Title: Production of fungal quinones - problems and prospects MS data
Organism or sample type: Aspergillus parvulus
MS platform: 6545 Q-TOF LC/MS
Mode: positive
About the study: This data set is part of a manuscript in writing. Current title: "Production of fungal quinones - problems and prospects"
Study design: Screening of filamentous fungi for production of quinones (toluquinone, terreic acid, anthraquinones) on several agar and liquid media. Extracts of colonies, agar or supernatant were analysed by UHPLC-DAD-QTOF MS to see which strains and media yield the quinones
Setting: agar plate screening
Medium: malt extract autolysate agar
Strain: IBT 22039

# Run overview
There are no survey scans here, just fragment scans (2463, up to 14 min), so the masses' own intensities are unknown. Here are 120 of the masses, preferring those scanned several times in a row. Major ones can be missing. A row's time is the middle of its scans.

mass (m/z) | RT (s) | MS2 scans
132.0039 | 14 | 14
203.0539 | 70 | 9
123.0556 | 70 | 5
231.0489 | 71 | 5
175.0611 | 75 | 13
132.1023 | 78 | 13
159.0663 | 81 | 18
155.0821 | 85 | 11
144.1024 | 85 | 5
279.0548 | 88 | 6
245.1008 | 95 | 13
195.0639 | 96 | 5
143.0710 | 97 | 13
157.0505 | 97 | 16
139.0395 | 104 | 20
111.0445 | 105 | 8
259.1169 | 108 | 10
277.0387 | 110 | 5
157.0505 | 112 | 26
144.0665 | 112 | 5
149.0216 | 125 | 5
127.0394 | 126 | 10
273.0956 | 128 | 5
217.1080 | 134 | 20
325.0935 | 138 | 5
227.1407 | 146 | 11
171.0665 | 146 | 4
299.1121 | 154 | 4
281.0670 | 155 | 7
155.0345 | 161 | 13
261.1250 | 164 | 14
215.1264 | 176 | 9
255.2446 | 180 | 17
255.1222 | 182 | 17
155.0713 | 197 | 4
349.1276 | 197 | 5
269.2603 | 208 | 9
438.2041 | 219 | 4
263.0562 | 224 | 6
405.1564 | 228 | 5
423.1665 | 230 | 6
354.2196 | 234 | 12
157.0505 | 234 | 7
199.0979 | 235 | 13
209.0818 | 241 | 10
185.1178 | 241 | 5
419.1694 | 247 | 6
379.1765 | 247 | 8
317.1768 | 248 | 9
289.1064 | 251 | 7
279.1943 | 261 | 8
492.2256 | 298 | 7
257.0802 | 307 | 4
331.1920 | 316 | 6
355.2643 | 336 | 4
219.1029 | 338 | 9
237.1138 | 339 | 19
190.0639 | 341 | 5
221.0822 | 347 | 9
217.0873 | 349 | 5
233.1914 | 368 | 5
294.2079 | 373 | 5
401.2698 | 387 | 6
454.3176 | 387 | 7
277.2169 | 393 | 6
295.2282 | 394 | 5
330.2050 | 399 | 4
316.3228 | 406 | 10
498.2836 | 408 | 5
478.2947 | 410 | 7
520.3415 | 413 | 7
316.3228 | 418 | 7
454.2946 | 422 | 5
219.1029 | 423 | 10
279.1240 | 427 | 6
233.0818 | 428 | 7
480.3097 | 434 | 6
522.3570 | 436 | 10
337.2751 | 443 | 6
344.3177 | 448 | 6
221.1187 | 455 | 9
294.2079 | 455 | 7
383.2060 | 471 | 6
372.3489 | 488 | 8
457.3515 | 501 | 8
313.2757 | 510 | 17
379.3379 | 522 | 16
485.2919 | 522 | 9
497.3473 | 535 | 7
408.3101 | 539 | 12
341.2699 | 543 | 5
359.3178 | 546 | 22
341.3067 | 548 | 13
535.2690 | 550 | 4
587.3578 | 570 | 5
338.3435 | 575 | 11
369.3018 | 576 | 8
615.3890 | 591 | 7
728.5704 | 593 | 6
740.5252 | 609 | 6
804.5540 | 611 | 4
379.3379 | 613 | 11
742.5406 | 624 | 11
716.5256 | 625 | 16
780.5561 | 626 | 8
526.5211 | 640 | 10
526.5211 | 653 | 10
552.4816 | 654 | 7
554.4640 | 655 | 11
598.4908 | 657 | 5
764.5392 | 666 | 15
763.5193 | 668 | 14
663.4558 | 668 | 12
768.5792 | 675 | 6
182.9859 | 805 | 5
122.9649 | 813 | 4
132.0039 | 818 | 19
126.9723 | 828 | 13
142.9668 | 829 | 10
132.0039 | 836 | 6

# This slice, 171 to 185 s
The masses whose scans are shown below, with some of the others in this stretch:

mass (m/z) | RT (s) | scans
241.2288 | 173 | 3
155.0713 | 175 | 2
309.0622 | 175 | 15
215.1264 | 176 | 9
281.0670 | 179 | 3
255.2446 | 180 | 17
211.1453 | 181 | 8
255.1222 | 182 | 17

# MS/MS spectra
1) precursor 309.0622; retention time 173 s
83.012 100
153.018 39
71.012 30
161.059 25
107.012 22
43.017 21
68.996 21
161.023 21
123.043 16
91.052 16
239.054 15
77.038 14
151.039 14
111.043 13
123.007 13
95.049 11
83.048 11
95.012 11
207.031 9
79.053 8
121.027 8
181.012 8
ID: Ion C14H13O8+, likely [M+H]+ of C14H12O8; structure open. Estimated probability 0.93.

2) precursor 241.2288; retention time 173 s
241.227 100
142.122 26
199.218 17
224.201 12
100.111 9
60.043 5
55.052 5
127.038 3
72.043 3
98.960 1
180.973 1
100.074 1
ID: Tentative composition C14H29N2O+. This scan alone may not settle the call.

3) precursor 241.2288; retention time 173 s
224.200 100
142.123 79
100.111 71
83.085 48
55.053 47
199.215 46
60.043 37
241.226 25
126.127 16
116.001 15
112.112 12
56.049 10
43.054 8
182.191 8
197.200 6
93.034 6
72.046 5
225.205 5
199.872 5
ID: Ion C14H29N2O+, likely [M+H]+ of C14H28N2O; structure open. Estimated probability 0.94.

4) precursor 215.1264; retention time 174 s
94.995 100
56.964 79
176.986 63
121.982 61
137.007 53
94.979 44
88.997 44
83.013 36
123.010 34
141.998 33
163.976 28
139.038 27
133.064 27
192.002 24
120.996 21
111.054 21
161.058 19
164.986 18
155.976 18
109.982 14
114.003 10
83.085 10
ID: Fragments with one fitting formula: 83.085 C6H11+, 83.013 C4H3O2+. No confident formula. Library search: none.

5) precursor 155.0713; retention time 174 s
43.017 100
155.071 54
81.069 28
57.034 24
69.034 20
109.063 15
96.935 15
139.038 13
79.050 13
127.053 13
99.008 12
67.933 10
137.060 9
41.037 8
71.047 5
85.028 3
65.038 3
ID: Ion C8H11O3+, likely [M+H]+ of C8H10O3; structure open. Estimated probability 0.80.

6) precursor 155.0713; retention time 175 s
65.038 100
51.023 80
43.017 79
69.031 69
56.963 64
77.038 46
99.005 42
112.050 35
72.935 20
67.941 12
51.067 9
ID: Ion C8H11O3+, likely [M+H]+ of C8H10O3; structure open. Estimated probability 0.95.
Ranked candidates for C8H10O3 [M+H]+: Syringol, COc1cccc(OC)c1O: 0.49 | [(E)-but-2-enoyl] (E)-but-2-enoate, CC=CC(=O)OC(=O)C=CC: 0.04 | something else: 0.47

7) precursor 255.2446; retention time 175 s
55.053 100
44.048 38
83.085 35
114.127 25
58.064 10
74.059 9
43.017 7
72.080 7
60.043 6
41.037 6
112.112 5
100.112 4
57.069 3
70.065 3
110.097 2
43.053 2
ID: Ion C15H31N2O+, likely [M+H]+ of C15H30N2O; structure open. Estimated probability 0.97.

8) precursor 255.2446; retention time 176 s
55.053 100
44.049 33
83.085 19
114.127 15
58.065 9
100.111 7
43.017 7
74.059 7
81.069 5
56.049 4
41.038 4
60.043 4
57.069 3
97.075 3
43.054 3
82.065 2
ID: Ion C15H31N2O+, likely [M+H]+ of C15H30N2O; structure open. Estimated probability 0.97.

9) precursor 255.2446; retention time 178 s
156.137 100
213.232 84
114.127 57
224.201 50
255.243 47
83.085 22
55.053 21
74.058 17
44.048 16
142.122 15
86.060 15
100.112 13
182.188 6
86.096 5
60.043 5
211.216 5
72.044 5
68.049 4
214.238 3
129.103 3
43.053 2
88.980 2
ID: Neutral losses: CH5N to 224.201, C2H2O to 213.232. Ion C15H31N2O+, likely [M+H]+ of C15H30N2O; structure open. Estimated probability 0.71.

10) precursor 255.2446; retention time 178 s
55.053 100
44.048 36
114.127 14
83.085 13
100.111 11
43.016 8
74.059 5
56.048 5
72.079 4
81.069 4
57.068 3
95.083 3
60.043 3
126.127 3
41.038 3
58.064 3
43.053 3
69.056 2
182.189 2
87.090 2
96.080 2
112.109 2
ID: Ion C15H31N2O+, likely [M+H]+ of C15H30N2O; structure open. Estimated probability 0.96.

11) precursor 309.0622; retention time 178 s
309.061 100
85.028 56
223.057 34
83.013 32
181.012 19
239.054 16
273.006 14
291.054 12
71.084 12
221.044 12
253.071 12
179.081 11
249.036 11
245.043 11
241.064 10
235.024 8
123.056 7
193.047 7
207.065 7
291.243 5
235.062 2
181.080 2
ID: Neutral losses: CH2O2 + H2O to 245.043. Fragments with one fitting formula: 85.028 C4H5O2+, 83.013 C4H3O2+, 71.084 C5H11+. No confident formula. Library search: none.

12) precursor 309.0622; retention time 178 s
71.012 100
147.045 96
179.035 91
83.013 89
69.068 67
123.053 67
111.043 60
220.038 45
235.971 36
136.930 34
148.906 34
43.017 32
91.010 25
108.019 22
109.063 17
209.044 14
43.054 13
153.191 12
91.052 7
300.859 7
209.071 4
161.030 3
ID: Tentative composition C14H13O8+. This scan alone may not settle the call.

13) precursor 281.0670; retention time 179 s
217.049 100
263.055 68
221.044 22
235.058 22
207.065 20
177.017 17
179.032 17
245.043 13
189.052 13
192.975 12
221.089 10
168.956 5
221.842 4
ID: Neutral losses: 2 H2O to 245.043, CH2O2 to 235.058, CH2O2 + H2O to 217.049. Tentative composition C13H13O7+. Another ion of the same compound would help confirm this. Estimated probability 0.80.

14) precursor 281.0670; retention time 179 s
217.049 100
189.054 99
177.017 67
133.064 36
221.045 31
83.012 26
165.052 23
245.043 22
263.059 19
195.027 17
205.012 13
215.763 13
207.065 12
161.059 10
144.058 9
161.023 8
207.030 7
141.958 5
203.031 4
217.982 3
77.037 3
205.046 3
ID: Ion C13H13O7+, likely [M+H]+ of C13H12O7; structure open. Estimated probability 0.88.

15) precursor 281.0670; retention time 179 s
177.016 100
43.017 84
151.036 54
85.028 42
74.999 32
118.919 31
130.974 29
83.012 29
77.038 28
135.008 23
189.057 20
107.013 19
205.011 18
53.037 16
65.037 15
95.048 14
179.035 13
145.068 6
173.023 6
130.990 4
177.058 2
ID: Composition C13H13O7+; not identified further. This scan alone may not settle the call.

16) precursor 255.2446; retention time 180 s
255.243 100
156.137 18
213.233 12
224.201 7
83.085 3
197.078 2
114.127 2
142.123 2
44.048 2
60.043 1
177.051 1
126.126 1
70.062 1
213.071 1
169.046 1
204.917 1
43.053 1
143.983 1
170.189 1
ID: Ion C15H31N2O+, likely [M+H]+ of C15H30N2O; structure open. This scan alone may not settle the call. Estimated probability 0.90.

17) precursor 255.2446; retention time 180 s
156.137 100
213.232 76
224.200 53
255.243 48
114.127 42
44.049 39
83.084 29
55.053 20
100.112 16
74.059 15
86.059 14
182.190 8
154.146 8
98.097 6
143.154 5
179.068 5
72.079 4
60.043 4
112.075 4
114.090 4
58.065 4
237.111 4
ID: Neutral losses: CH5N to 224.200, C2H2O to 213.232. Ion C15H31N2O+, likely [M+H]+ of C15H30N2O; structure open. Estimated probability 0.70.

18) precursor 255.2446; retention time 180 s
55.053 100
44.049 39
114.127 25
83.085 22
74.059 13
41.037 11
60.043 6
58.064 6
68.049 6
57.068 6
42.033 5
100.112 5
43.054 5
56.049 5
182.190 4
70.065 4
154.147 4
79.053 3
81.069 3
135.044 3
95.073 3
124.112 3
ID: Ion C15H31N2O+, likely [M+H]+ of C15H30N2O; structure open. Estimated probability 0.95.

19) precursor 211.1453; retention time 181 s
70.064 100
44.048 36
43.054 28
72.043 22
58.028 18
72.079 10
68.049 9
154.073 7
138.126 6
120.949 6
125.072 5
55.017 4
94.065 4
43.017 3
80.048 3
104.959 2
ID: Formula C11H18N2O2, ion [M+H]+. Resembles Cyclo(proline-leucine) (CC(C)CC1NC(=O)C2CCCN2C1=O) but not peak for peak; possibly an isomer. Belongs to Organic acids and derivatives / Carboxylic acids and derivatives.

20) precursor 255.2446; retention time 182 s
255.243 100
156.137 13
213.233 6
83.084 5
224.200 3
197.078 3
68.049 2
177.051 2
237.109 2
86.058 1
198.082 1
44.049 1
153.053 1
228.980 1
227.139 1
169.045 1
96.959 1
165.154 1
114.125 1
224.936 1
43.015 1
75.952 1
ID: Neutral losses: CH5N to 224.200. Ion C15H31N2O+, likely [M+H]+ of C15H30N2O; structure open. This scan alone may not settle the call. Estimated probability 0.90.

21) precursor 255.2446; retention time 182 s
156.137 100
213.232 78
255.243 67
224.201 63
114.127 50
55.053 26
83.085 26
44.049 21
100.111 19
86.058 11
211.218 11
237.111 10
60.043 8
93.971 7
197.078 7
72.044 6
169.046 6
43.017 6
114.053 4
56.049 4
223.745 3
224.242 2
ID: Composition C15H31N2O+; not identified further. Estimated probability 0.94.

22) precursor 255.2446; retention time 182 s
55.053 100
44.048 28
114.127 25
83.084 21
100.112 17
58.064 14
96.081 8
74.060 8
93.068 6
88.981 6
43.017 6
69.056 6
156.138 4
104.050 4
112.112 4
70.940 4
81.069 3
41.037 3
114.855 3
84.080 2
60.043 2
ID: Ion C15H31N2O+, likely [M+H]+ of C15H30N2O; structure open. Estimated probability 0.95.

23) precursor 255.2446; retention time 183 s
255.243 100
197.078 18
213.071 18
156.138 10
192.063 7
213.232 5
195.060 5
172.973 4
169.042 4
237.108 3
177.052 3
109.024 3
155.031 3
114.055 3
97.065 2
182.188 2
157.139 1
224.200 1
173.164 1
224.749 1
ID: Neutral losses: C2H2O to 213.232. Composition C15H31N2O+; not identified further. This scan alone may not settle the call.

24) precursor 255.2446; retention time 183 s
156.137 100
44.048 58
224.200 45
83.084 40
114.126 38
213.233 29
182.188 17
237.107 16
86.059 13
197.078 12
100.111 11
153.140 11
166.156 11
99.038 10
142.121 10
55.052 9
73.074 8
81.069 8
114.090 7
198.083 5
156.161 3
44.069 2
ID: Composition C15H31N2O+; not identified further. Estimated probability 0.94.

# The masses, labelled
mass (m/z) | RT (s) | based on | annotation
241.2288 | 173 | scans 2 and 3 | probably C14H28N2O [M+H]+
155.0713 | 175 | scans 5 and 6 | probably C8H10O3 [M+H]+
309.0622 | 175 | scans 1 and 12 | probably C14H12O8 [M+H]+
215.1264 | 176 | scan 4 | not assigned
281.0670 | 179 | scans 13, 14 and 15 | probably C13H12O7 [M+H]+
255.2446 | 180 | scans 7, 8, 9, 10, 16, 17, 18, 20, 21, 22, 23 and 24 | probably C15H30N2O [M+H]+
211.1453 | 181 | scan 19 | tentatively Cyclo(proline-leucine) or an isomer, C11H18N2O2 [M+H]+
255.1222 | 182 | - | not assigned